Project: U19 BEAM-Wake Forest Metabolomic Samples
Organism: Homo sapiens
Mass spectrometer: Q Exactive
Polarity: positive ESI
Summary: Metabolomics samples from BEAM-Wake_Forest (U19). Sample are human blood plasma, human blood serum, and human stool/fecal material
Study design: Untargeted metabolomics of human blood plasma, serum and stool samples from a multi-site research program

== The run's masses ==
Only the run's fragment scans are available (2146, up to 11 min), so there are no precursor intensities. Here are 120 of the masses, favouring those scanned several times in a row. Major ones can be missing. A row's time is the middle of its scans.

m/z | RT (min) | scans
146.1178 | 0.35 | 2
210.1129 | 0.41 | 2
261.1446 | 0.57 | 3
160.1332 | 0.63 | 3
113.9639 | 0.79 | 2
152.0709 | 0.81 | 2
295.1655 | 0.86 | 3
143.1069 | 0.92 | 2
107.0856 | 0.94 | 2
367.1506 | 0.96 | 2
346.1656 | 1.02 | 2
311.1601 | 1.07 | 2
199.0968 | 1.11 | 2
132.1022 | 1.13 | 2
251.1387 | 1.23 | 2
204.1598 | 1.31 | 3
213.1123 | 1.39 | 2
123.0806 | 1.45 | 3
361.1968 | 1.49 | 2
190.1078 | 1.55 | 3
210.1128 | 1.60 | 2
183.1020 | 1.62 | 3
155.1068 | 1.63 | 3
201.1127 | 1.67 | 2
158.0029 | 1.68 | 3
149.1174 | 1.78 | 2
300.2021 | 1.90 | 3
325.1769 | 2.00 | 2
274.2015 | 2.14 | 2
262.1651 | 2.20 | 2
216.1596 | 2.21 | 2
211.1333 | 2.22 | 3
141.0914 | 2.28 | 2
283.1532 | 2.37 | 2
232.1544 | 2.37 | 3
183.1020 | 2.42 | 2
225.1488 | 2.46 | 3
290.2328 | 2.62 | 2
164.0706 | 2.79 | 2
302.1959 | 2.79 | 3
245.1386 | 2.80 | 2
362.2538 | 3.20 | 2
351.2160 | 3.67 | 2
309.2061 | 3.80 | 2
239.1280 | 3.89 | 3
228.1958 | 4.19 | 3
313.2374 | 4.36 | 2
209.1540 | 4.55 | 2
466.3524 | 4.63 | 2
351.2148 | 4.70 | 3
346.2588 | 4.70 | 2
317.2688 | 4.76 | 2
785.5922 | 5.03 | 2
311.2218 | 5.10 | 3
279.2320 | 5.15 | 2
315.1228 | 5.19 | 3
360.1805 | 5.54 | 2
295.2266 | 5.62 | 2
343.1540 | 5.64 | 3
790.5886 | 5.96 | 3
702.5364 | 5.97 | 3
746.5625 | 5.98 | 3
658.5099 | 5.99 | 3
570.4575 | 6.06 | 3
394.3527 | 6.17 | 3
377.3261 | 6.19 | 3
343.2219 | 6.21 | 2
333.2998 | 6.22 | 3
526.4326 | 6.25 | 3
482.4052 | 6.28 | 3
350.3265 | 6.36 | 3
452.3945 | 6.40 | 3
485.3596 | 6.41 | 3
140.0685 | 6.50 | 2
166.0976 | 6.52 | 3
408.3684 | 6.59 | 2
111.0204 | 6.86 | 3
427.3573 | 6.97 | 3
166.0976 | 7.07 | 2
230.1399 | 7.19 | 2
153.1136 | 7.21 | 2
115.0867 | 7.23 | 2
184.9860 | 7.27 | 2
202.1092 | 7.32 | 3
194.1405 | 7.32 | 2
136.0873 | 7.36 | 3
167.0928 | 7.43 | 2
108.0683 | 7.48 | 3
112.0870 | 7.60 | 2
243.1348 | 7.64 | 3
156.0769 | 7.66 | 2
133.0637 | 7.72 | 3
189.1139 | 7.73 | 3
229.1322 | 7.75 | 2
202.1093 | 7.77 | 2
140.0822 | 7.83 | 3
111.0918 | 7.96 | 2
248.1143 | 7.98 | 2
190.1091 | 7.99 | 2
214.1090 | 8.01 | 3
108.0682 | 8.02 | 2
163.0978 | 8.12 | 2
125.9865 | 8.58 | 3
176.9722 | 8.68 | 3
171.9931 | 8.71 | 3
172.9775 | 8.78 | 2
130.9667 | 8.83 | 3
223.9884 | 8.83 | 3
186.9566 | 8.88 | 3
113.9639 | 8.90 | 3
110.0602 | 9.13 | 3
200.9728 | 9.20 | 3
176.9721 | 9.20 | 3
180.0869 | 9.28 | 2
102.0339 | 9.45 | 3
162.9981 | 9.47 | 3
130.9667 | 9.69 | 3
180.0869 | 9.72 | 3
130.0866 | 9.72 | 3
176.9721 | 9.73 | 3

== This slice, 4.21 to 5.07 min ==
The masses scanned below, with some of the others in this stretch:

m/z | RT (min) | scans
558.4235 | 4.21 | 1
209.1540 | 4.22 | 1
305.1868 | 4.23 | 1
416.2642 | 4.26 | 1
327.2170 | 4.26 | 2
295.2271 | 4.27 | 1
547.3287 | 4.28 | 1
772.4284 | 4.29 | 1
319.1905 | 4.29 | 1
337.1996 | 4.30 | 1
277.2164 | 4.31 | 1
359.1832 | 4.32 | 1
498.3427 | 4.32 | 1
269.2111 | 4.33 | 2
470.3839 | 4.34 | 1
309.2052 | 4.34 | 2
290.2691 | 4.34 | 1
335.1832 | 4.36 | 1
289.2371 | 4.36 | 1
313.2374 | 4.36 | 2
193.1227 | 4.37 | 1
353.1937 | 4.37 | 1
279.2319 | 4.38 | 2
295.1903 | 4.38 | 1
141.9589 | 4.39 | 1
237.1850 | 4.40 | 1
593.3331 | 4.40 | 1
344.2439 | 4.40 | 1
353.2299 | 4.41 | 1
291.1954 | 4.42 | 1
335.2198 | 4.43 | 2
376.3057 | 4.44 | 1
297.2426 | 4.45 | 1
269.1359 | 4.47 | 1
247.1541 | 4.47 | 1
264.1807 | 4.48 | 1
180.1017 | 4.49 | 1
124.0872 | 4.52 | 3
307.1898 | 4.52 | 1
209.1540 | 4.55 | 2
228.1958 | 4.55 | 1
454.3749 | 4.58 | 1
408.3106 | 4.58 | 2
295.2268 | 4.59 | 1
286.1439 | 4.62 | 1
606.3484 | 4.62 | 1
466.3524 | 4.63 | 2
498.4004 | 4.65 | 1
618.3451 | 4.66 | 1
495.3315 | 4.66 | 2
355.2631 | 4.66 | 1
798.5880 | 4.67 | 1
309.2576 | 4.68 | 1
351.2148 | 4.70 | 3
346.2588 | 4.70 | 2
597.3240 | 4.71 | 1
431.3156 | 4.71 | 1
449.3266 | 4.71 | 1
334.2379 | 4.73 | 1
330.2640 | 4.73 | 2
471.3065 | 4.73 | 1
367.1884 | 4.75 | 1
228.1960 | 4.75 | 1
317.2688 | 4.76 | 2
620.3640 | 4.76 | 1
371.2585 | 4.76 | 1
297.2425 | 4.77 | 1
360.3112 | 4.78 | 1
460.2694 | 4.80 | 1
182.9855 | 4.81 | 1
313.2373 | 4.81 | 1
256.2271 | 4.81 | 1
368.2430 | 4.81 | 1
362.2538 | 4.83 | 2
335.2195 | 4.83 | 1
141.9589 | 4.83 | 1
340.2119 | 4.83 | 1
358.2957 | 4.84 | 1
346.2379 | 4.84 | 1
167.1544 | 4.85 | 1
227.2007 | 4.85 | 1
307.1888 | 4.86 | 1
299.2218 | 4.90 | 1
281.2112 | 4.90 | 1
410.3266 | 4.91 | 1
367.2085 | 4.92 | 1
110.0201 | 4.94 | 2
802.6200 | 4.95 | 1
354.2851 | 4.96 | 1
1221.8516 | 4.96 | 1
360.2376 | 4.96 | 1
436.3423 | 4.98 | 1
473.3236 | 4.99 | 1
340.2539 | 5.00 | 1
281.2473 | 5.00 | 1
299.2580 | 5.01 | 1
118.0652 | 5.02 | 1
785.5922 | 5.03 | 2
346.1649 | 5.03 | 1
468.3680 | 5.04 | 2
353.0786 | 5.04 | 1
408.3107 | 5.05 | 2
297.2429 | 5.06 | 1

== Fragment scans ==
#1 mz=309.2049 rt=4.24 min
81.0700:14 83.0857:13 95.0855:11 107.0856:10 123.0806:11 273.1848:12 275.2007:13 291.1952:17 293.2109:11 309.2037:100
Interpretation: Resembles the [M+H-H2O]+ spectrum of FA 18:3;O2 (m/z 293.2111); the precursor differs by +O. That gives C18H29O4+. Treat the relationship as a lead only.
Peaks: 309.2037 C18H29O4+ (precursor); 291.1952 C18H27O3+ (H2O lost); 123.0806 C8H11O+; 107.0856 C8H11+; 95.0855 C7H11+; 83.0857 C6H11+; 81.0700 C6H9+

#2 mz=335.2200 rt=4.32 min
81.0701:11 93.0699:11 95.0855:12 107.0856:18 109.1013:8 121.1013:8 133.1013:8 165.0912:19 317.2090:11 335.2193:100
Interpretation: Ion formula probably C18H32NaO4+. This ion alone may not settle the call.
Peaks: 335.2193 C18H32NaO4+ (precursor); 317.2090 C18H30NaO3+ (H2O lost); 165.0912 C10H13O2+; 133.1013 C10H13+; 121.1013 C9H13+; 109.1013 C8H13+; 107.0856 C8H11+; 95.0855 C7H11+; 93.0699 C7H9+; 81.0701 C6H9+

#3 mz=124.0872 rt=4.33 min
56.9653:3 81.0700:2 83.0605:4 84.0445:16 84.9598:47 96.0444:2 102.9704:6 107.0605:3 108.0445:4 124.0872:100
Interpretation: Ion formula probably C6H10N3+. This spectrum alone may not be enough to confirm it.

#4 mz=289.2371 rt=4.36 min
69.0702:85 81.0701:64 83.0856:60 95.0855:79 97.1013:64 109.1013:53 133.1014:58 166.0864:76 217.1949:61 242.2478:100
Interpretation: C16H33O4+; most likely C16H32O4 as [M+H]+. No structure assigned.
Peaks: 217.1949 C16H25+; 133.1014 C10H13+; 109.1013 C8H13+; 97.1013 C7H13+; 95.0855 C7H11+; 83.0856 C6H11+; 81.0701 C6H9+; 69.0702 C5H9+

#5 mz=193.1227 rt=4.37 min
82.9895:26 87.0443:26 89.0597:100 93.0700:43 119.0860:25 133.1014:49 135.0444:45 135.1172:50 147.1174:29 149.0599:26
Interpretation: C12H17O2+; most likely C12H16O2 as [M+H]+. No structure assigned.
Peaks: 149.0599 C9H9O2+ (C3H8 lost); 147.1174 C11H15+ (CH2O2 lost); 135.1172 C10H15+ (C2H2O2 lost); 135.0444 C8H7O2+ (C4H10 lost); 133.1014 C10H13+ (C2H4O2 lost); 119.0860 C9H11+ (C3H6O2 lost); 93.0700 C7H9+; 87.0443 C4H7O2+

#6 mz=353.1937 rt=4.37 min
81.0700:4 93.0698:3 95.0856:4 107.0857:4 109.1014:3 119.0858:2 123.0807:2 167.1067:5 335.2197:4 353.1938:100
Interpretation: C17H30NaO6+; most likely C17H30O6 as [M+Na]+. No structure assigned. This ion alone may not settle the call.
Peaks: 353.1938 C17H30NaO6+ (precursor); 167.1067 C10H15O2+; 123.0807 C8H11O+; 119.0858 C9H11+; 109.1014 C8H13+; 107.0857 C8H11+; 95.0856 C7H11+; 93.0698 C7H9+; 81.0700 C6H9+

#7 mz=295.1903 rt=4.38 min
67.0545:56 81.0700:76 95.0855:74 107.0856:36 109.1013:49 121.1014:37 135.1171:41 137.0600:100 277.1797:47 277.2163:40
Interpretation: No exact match. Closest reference: FA 18:2;O3 ([M+H-2H2O]+ 293.2111), shifted by +1.9793 (+O -CH2). That gives C17H27O4+. The scaffold is a hypothesis.
Peaks: 277.1797 C17H25O3+ (H2O lost); 137.0600 C8H9O2+; 135.1171 C10H15+; 121.1014 C9H13+; 109.1013 C8H13+; 107.0856 C8H11+; 95.0855 C7H11+; 81.0700 C6H9+; 67.0545 C5H7+

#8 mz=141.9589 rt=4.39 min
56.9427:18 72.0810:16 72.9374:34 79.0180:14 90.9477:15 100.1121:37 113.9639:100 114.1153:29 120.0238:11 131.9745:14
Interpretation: Likely iron adduct ion: FeC3H4NO2+.

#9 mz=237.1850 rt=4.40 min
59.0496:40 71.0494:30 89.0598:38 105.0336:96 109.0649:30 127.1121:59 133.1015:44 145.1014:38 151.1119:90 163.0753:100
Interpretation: C15H25O2+; most likely C15H24O2 as [M+H]+. No structure assigned.
Peaks: 151.1119 C10H15O+ (C5H10O lost); 133.1015 C10H13+; 127.1121 C8H15O+; 109.0649 C7H9O+; 105.0336 C7H5O+; 71.0494 C4H7O+; 59.0496 C3H7O+

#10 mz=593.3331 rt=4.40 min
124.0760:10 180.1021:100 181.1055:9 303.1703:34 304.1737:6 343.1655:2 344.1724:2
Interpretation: [M+H]+ of C33H44N4O6; best candidate, uncertain: Urobilinogen, CCC1=C(C)C(Cc2[nH]c(Cc3[nH]c(CC4NC(=O)C(C)=C4CC)c(C)c3CCC(=O)O)c(CCC(=O)O)c2C)NC1=O. Likely class: Tetrapyrroles and derivatives.
Peaks: 303.1703 C17H23N2O3+; 180.1021 C10H14NO2+; 124.0760 C7H10NO+
Structure candidates for C33H44N4O6 [M+H]+, most likely first: Urobilinogen, CCC1=C(C)C(Cc2[nH]c(Cc3[nH]c(CC4NC(=O)C(C)=C4CC)c(C)c3CCC(=O)O)c(CCC(=O)O)c2C)NC1=O 0.64; CCC1=C(C)C(Cc2[nH]c(Cc3[nH]c(CC4NC(=O)C(CC)=C4C)c(C)c3CCC(=O)O)c(CCC(=O)O)c2C)NC1=O 0.06; other 0.30

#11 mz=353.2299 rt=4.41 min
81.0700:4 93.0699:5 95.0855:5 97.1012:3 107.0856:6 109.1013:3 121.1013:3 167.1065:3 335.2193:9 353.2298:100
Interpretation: A weak lead: FA 18:1;O3, C18H34O5, [M+Na]+. This scan alone may not settle the call.
Peaks: 353.2298 C18H34NaO5+ (precursor); 335.2193 C18H32NaO4+ (H2O lost); 167.1065 C10H15O2+; 121.1013 C9H13+; 109.1013 C8H13+; 107.0856 C8H11+; 97.1012 C7H13+; 95.0855 C7H11+; 93.0699 C7H9+; 81.0700 C6H9+

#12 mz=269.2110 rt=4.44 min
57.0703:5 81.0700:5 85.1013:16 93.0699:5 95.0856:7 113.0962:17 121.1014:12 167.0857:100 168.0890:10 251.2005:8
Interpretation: The ion is C16H29O3+. Some main peaks are unassigned, so the spectrum may be mixed.

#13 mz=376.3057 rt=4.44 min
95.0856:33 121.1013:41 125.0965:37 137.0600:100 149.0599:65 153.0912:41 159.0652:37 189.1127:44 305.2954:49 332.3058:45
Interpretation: C20H42NO5+; most likely C20H38O5 as [M+NH4]+. No structure assigned. This scan alone may not settle the call.
Peaks: 189.1127 C9H17O4+; 159.0652 C7H11O4+; 153.0912 C9H13O2+; 149.0599 C9H9O2+; 137.0600 C8H9O2+; 125.0965 C8H13O+; 121.1013 C9H13+; 95.0856 C7H11+

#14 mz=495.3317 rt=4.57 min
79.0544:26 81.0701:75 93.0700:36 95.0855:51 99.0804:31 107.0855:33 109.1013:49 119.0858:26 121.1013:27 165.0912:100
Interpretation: The ion is C28H47O7+.
Peaks: 165.0912 C10H13O2+; 121.1013 C9H13+; 119.0858 C9H11+; 109.1013 C8H13+; 107.0855 C8H11+; 99.0804 C6H11O+; 95.0855 C7H11+; 93.0700 C7H9+; 81.0701 C6H9+; 79.0544 C6H7+

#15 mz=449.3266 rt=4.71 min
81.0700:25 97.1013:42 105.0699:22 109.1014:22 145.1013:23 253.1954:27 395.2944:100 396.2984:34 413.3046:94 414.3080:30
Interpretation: Level 3: related to the [M+H]+ ion of trihydroxycholestanoic acid, CC(CCCC(C)C1CCC2C3C(O)CC4CC(O)CCC4(C)C3CC(O)C12C)C(=O)O, with -H2 (-2.0157 Da). Formula C27H44O5, [M+H]+. The link is tentative.
Peaks: 413.3046 C27H41O3+ (2 H2O lost); 395.2944 C27H39O2+ (3 H2O lost); 145.1013 C11H13+; 109.1014 C8H13+; 105.0699 C8H9+; 97.1013 C7H13+; 81.0700 C6H9+

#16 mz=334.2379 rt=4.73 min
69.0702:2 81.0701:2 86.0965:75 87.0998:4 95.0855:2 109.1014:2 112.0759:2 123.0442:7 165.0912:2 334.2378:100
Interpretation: C20H32NO3+; most likely C20H31NO3 as [M+H]+. No structure assigned.
Peaks: 334.2378 C20H32NO3+ (precursor); 123.0442 C7H7O2+; 86.0965 C5H12N+
Structure candidates for C20H31NO3 [M+H]+, most likely first: O=C(CCCCCCCCc1ccc(O)c(O)c1)N1CCCCC1 (in silico) 0.22; other 0.78

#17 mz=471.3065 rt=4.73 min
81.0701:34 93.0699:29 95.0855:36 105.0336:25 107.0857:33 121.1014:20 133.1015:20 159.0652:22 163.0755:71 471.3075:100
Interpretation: The ion is C27H44NaO5+. Likely class: Steroids and steroid derivatives. This ion alone may not settle the call.
Peaks: 471.3075 C27H44NaO5+ (precursor); 163.0755 C10H11O2+; 159.0652 C7H11O4+; 133.1015 C10H13+; 121.1014 C9H13+; 107.0857 C8H11+; 105.0336 C7H5O+; 95.0855 C7H11+; 93.0699 C7H9+; 81.0701 C6H9+

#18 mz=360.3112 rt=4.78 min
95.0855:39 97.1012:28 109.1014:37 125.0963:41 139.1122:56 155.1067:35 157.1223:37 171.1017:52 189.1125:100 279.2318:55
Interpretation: C20H42NO4+; most likely C20H38O4 as [M+NH4]+. No structure assigned.
Peaks: 279.2318 C18H31O2+; 189.1125 C9H17O4+; 171.1017 C9H15O3+; 157.1223 C9H17O2+; 155.1067 C9H15O2+; 139.1122 C9H15O+; 125.0963 C8H13O+; 109.1014 C8H13+; 97.1012 C7H13+; 95.0855 C7H11+

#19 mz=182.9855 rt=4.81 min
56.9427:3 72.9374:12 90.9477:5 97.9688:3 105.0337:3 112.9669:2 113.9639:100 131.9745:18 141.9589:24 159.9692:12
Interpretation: Reads as inorganic or metal-containing ion.

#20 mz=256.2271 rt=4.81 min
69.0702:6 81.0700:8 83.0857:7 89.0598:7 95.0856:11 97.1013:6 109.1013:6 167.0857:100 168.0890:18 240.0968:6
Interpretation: Ion formula probably C15H30NO2+. This scan alone may not settle the call. Some main peaks are unassigned, so the spectrum may be mixed.

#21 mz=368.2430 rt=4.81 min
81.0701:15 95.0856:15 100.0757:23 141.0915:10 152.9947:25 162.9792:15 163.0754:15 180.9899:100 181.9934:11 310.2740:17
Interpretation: Ion formula probably C20H34NO5+. Some main peaks are unassigned, so the spectrum may be mixed.

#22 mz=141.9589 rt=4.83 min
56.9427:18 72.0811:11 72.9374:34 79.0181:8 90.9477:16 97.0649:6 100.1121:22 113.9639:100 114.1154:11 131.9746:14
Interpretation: Reads as inorganic or metal-containing ion.

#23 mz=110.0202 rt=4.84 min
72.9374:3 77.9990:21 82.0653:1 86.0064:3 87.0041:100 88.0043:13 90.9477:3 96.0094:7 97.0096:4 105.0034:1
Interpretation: Reads as inorganic or metal-containing ion. This scan alone may not settle the call.

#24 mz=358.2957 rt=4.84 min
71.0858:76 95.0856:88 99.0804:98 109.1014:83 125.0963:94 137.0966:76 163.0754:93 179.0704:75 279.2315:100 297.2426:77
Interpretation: C20H40NO4+; most likely C20H36O4 as [M+NH4]+. No structure assigned.
Peaks: 297.2426 C18H33O3+ (C2H7NO lost); 279.2315 C18H31O2+; 163.0754 C10H11O2+; 137.0966 C9H13O+; 125.0963 C8H13O+; 109.1014 C8H13+; 99.0804 C6H11O+; 95.0856 C7H11+; 71.0858 C5H11+

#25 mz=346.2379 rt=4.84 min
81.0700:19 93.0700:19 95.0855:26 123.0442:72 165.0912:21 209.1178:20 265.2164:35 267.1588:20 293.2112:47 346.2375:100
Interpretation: C21H32NO3+; most likely C21H31NO3 as [M+H]+. No structure assigned.
Peaks: 346.2375 C21H32NO3+ (precursor); 293.2112 C18H29O3+ (C3H3N lost); 265.2164 C17H29O2+ (C4H3NO lost); 209.1178 C12H17O3+; 165.0912 C10H13O2+; 123.0442 C7H7O2+; 95.0855 C7H11+; 93.0700 C7H9+; 81.0700 C6H9+
Structure candidates for C21H31NO3 [M+H]+, most likely first: CC(C)CNC(=O)C=CC=CCCCCCCc1ccc(O)c(O)c1 (in silico) 0.11; other 0.89

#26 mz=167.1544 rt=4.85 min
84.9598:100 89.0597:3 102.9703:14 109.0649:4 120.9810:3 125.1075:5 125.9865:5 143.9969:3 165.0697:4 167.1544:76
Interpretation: Ion formula probably C10H19N2+. This spectrum alone may not be enough to confirm it. Some main peaks are unassigned, so the spectrum may be mixed.

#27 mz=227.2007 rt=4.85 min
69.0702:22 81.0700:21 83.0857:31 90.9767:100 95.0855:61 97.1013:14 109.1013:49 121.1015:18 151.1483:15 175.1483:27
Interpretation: C14H27O2+; most likely C14H26O2 as [M+H]+. No structure assigned.
Peaks: 175.1483 C13H19+; 151.1483 C11H19+ (C3H8O2 lost); 121.1015 C9H13+; 109.1013 C8H13+; 97.1013 C7H13+; 95.0855 C7H11+; 83.0857 C6H11+; 81.0700 C6H9+; 69.0702 C5H9+

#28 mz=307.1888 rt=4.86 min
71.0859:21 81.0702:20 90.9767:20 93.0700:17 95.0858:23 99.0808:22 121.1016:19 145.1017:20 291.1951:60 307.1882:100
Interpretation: Ion formula probably C16H28NaO4+. This ion alone may not settle the call.
Peaks: 307.1882 C16H28NaO4+ (precursor); 145.1017 C11H13+; 121.1016 C9H13+; 99.0808 C6H11O+; 95.0858 C7H11+; 93.0700 C7H9+; 81.0702 C6H9+; 71.0859 C5H11+

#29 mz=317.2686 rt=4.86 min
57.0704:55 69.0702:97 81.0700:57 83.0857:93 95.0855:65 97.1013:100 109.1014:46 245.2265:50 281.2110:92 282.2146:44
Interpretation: Likely 9,10-Dihydroxystearic acid, CCCCCCCCC(O)C(O)CCCCCCCC(=O)O or a close isomer (C18H36O4, [M+H]+).
Peaks: 245.2265 C18H29+; 109.1014 C8H13+; 97.1013 C7H13+; 95.0855 C7H11+; 83.0857 C6H11+; 81.0700 C6H9+; 69.0702 C5H9+; 57.0704 C4H9+

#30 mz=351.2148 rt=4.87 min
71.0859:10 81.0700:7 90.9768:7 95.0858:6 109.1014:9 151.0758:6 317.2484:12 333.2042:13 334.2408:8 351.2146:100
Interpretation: C18H32NaO5+; most likely C18H32O5 as [M+Na]+. No structure assigned. This ion alone may not settle the call.
Peaks: 351.2146 C18H32NaO5+ (precursor); 333.2042 C18H30NaO4+ (H2O lost); 151.0758 C9H11O2+; 109.1014 C8H13+; 95.0858 C7H11+; 81.0700 C6H9+; 71.0859 C5H11+

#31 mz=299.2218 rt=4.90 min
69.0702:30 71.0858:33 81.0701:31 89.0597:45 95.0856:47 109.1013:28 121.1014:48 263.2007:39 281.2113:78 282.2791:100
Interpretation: C17H31O4+; most likely C17H30O4 as [M+H]+. No structure assigned.
Peaks: 281.2113 C17H29O3+ (H2O lost); 263.2007 C17H27O2+ (2 H2O lost); 121.1014 C9H13+; 109.1013 C8H13+; 95.0856 C7H11+; 81.0701 C6H9+; 71.0858 C5H11+; 69.0702 C5H9+

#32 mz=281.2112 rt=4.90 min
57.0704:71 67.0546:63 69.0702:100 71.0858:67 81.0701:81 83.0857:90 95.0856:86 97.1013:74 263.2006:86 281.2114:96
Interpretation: Comes out with scan 31, and together they fit one molecule, C17H30O4, as [M+H]+ there and [M+H-H2O]+ here. That would make the ion C17H29O3+.
Peaks: 281.2114 C17H29O3+ (precursor); 263.2006 C17H27O2+ (H2O lost); 97.1013 C7H13+; 95.0856 C7H11+; 83.0857 C6H11+; 81.0701 C6H9+; 71.0858 C5H11+; 69.0702 C5H9+; 67.0546 C5H7+; 57.0704 C4H9+
Structure candidates for C17H28O3 [M+H]+, most likely first: 5-Pentyl-2-furanoctanoic acid, CCCCCc1ccc(CCCCCCCC(=O)O)o1 0.34; other 0.66

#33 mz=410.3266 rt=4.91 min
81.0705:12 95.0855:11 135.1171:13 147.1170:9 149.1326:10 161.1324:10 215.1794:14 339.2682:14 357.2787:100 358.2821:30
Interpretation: [M+NH4]+, C24H40O4, CC(CCC(=O)O)C1CCC2C3CCC4CC(O)CCC4(C)C3CC(O)C12C, Deoxycholic acid [level 2] Ambiguous: ChenoDeoxyCholic acid (CC(CCC(=O)O)C1CCC2C3C(O)CC4CC(O)CCC4(C)C3CCC12C) fits too.
Peaks: 357.2787 C24H37O2+ (2 H2O + NH3 lost); 339.2682 C24H35O+; 215.1794 C16H23+; 161.1324 C12H17+; 149.1326 C11H17+; 147.1170 C11H15+; 135.1171 C10H15+; 95.0855 C7H11+; 81.0705 C6H9+

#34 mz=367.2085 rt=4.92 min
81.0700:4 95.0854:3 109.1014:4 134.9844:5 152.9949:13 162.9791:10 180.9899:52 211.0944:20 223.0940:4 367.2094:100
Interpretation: Ion formula probably C18H32NaO6+.

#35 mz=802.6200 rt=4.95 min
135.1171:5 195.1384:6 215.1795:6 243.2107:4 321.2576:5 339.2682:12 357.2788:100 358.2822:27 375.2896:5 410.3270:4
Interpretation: Appears at about the same time as scan 33, and the two masses fit one molecule, C24H40O4, as [M+NH4]+ there and [2M+NH4]+ here. The ion is then C48H84NO8+.
Peaks: 410.3270 C24H44NO4+; 375.2896 C24H39O3+; 357.2788 C24H37O2+; 339.2682 C24H35O+; 321.2576 C24H33+; 243.2107 C18H27+; 215.1795 C16H23+; 195.1384 C12H19O2+; 135.1171 C10H15+

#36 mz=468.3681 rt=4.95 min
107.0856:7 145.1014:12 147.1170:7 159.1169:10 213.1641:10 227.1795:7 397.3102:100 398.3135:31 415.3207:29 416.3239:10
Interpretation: C27H46O5, seen as [M+NH4]+. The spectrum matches trihydroxycholestanoic acid, CC(CCCC(C)C1CCC2C3C(O)CC4CC(O)CCC4(C)C3CC(O)C12C)C(=O)O (MSI level 2).
Peaks: 415.3207 C27H43O3+ (2 H2O + NH3 lost); 397.3102 C27H41O2+; 227.1795 C17H23+; 213.1641 C16H21+; 159.1169 C12H15+; 147.1170 C11H15+; 145.1014 C11H13+; 107.0856 C8H11+

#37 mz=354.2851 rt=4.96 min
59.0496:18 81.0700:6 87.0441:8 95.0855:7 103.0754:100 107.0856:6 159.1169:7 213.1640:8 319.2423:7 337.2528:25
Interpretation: Ion formula probably C17H40NO6+.
Peaks: 159.1169 C12H15+; 107.0856 C8H11+; 103.0754 C5H11O2+; 95.0855 C7H11+; 87.0441 C4H7O2+; 81.0700 C6H9+; 59.0496 C3H7O+
Structure candidates for C17H36O6 [M+NH4]+, most likely first: CCCCOCCOCCOCOCCOCCOCCCC 0.26; CCCCCCOCCOCCOCCOCCOCCOC 0.03; other 0.71

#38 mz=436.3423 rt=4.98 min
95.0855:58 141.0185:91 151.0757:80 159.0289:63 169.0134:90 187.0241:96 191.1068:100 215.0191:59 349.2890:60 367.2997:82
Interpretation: Ion formula probably C26H46NO4+. This scan alone may not settle the call.
Peaks: 191.1068 C12H15O2+; 151.0757 C9H11O2+; 141.0185 C6H5O4+; 95.0855 C7H11+
Structure candidates for C26H42O4 [M+NH4]+, most likely first: Maxacalcitol, C=C1C(=CC=C2CCCC3(C)C2CCC3C(C)OCCC(C)(C)O)CC(O)CC1O 0.25; other 0.75

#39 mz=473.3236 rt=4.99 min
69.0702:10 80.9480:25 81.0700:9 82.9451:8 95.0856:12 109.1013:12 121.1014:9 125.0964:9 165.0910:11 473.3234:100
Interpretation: Appears at about the same time as scan 36, and the two masses fit one molecule, C27H46O5, as [M+NH4]+ there and [M+Na]+ here. So this ion is probably C27H46NaO5+.
Peaks: 473.3234 C27H46NaO5+ (precursor); 165.0910 C10H13O2+; 125.0964 C8H13O+; 121.1014 C9H13+; 109.1013 C8H13+; 95.0856 C7H11+; 81.0700 C6H9+; 69.0702 C5H9+

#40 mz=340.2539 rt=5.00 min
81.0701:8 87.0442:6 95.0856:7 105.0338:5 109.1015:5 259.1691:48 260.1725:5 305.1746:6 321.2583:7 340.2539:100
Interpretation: Fragments with one fitting formula: 109.1015 C8H13+, 95.0856 C7H11+, 87.0442 C4H7O2+, 81.0701 C6H9+. No confident formula. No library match.

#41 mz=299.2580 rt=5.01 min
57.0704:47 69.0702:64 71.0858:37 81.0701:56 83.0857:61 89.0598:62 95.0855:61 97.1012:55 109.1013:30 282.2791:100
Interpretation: The ion is C18H35O3+.
Peaks: 109.1013 C8H13+; 97.1012 C7H13+; 95.0855 C7H11+; 83.0857 C6H11+; 81.0701 C6H9+; 71.0858 C5H11+; 69.0702 C5H9+; 57.0704 C4H9+

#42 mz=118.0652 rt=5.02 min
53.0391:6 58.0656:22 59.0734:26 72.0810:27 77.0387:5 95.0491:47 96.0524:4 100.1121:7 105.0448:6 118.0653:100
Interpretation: The ion is C8H8N+.

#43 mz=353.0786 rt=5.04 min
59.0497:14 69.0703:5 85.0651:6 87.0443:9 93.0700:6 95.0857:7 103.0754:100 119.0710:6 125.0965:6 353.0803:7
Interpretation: Ion formula probably C18H18KO5+. This ion alone may not settle the call.
Peaks: 353.0803 C18H18KO5+ (precursor); 125.0965 C8H13O+; 119.0710 C5H11O3+; 103.0754 C5H11O2+; 95.0857 C7H11+; 93.0700 C7H9+; 87.0443 C4H7O2+; 85.0651 C5H9O+; 69.0703 C5H9+; 59.0497 C3H7O+

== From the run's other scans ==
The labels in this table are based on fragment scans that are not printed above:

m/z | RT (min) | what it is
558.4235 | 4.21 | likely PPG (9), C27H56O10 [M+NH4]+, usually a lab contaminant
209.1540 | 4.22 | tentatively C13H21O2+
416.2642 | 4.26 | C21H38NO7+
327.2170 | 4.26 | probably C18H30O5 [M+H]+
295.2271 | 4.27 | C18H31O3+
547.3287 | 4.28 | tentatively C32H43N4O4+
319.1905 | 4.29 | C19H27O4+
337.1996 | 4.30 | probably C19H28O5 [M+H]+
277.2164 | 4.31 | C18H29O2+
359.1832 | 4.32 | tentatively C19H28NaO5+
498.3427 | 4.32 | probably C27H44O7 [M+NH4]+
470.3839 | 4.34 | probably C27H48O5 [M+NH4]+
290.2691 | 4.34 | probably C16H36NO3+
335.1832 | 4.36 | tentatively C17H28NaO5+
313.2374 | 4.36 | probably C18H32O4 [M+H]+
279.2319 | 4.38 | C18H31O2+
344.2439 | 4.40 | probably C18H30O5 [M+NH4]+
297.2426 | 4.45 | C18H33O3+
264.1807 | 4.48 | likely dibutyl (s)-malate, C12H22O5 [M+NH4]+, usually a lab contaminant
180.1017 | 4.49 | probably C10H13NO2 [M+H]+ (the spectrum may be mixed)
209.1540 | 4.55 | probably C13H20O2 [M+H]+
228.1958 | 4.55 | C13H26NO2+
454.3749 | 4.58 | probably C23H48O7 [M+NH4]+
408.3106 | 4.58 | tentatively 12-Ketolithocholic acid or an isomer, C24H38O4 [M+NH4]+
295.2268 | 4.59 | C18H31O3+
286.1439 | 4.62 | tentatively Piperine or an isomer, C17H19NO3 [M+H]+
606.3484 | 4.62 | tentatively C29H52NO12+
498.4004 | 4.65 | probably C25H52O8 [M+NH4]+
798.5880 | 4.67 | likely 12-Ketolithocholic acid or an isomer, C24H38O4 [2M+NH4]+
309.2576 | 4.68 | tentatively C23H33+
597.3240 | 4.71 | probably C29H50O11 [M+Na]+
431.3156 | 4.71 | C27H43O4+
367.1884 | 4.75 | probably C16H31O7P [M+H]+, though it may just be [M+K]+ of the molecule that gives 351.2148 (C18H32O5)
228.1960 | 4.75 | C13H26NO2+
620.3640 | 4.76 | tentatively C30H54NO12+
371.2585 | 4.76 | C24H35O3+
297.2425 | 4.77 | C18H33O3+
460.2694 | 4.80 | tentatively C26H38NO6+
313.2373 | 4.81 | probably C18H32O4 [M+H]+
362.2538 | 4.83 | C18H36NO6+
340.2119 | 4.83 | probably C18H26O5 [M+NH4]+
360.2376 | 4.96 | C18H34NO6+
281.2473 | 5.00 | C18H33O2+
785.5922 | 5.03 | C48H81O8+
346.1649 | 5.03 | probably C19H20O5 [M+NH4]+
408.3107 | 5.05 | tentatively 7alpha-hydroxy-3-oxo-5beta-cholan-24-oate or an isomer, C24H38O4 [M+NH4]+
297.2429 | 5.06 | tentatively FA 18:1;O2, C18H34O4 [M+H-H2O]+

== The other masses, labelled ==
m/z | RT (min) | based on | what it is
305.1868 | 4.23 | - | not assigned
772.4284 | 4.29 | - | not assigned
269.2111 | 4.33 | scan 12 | probably C16H29O3+ (the spectrum may be mixed)
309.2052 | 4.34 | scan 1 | C18H29O4+
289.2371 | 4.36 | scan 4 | probably C16H32O4 [M+H]+
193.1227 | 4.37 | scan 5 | probably C12H16O2 [M+H]+
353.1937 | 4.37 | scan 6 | probably C17H30O6 [M+Na]+
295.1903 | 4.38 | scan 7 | C17H27O4+
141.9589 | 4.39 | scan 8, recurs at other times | probably an iron adduct ion (perhaps background, or a peak's tail)
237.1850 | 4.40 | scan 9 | probably C15H24O2 [M+H]+
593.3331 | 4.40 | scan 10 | tentatively Urobilinogen, C33H44N4O6 [M+H]+
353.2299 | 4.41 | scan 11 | tentatively FA 18:1;O3, C18H34O5 [M+Na]+
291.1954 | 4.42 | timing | probably [M+H-2H2O]+ of the molecule that gives 344.2439 (C18H30O5)
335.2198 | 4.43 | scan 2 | tentatively C18H32NaO4+
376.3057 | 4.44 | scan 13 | probably C20H38O5 [M+NH4]+
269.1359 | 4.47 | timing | probably [M+Na]+ of the molecule that gives 264.1807 (likely dibutyl (s)-malate), usually a lab contaminant
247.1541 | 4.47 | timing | probably [M+H]+ of the molecule that gives 264.1807 (likely dibutyl (s)-malate), usually a lab contaminant
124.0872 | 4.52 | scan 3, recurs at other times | tentatively C6H10N3+ (perhaps background, or a peak's tail)
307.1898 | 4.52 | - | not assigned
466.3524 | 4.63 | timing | probably [M+NH4]+ of the molecule that gives 449.3266 (C27H44O5)
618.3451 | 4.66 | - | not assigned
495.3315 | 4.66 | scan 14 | C28H47O7+
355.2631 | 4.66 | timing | probably [M+H-2H2O]+ of the molecule that gives 798.5880 (likely 12-Ketolithocholic acid or an isomer)
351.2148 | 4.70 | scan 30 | probably C18H32O5 [M+Na]+
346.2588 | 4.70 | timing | probably [M+NH4]+ of the molecule that gives 351.2148 (C18H32O5)
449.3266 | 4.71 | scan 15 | probably C27H44O5 [M+H]+
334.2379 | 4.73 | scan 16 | probably C20H31NO3 [M+H]+
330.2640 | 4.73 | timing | probably [M+NH4]+ of the molecule that gives 313.2373 (C18H32O4)
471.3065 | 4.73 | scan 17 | probably C27H44NaO5+
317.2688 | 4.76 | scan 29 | likely 9,10-Dihydroxystearic acid or an isomer, C18H36O4 [M+H]+
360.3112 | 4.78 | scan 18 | probably C20H38O4 [M+NH4]+
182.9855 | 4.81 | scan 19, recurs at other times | probably an inorganic or metal-containing ion (perhaps background, or a peak's tail)
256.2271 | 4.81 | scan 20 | tentatively C15H30NO2+ (the spectrum may be mixed)
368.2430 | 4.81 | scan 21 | tentatively C20H34NO5+ (the spectrum may be mixed)
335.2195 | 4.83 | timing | probably [M+Na]+ of the molecule that gives 313.2373 (C18H32O4)
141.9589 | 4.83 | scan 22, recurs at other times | probably an inorganic or metal-containing ion (perhaps background, or a peak's tail)
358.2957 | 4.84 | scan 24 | probably C20H36O4 [M+NH4]+
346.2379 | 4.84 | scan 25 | probably C21H31NO3 [M+H]+
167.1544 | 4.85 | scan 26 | tentatively C10H19N2+ (the spectrum may be mixed)
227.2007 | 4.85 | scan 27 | probably C14H26O2 [M+H]+
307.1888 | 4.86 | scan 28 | tentatively C16H28NaO4+
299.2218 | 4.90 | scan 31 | probably C17H30O4 [M+H]+
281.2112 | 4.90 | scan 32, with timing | probably [M+H-H2O]+ of the molecule that gives 299.2218 (C17H30O4)
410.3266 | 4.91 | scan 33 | putatively Deoxycholic acid or an isomer, C24H40O4 [M+NH4]+
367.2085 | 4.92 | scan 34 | tentatively C18H32NaO6+
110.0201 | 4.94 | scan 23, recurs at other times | probably an inorganic or metal-containing ion (perhaps background, or a peak's tail)
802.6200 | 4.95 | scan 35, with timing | probably [2M+NH4]+ of the molecule that gives 410.3266 (putatively Deoxycholic acid or an isomer)
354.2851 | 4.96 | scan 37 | tentatively C17H40NO6+
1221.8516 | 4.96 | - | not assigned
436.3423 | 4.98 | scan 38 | tentatively C26H46NO4+
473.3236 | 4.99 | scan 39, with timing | probably [M+Na]+ of the molecule that gives 468.3680 (putatively trihydroxycholestanoic acid)
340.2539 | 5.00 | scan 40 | not assigned
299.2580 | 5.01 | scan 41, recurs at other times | C18H35O3+ (perhaps background, or a peak's tail)
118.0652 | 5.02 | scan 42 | probably C8H8N+
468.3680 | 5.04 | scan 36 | putatively trihydroxycholestanoic acid, C27H46O5 [M+NH4]+
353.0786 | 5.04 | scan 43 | tentatively C18H18KO5+

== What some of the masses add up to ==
- At 4.40 min, 2 masses probably come from one molecule, C18H30O5: 344.2439 [M+NH4]+ and 291.1954 [M+H-2H2O]+.
- At 4.48 min, 3 masses probably come from one molecule, likely dibutyl (s)-malate (C12H22O5), usually a lab contaminant: 264.1807 [M+NH4]+, 247.1541 [M+H]+ and 269.1359 [M+Na]+.
- At 4.67 min, 2 masses probably come from one molecule, likely 12-Ketolithocholic acid or an isomer (C24H38O4): 798.5880 [2M+NH4]+ and 355.2631 [M+H-2H2O]+.
- At 4.70 min, 2 masses probably come from one molecule, C18H32O5: 351.2148 [M+Na]+ and 346.2588 [M+NH4]+.
- At 4.71 min, 2 masses probably come from one molecule, C27H44O5: 449.3266 [M+H]+ and 466.3524 [M+NH4]+.
- At 4.81 min, 3 masses probably come from one molecule, C18H32O4: 313.2373 [M+H]+, 335.2195 [M+Na]+ and 330.2640 [M+NH4]+.
- At 4.90 min, 2 masses probably come from one molecule, C17H30O4: 299.2218 [M+H]+ and 281.2112 [M+H-H2O]+.
- At 4.91 min, 2 masses probably come from one molecule, putatively Deoxycholic acid or an isomer (C24H40O4): 410.3266 [M+NH4]+ and 802.6200 [2M+NH4]+.
- At 5.04 min, 2 masses probably come from one molecule, putatively trihydroxycholestanoic acid (C27H46O5): 468.3680 [M+NH4]+ and 473.3236 [M+Na]+.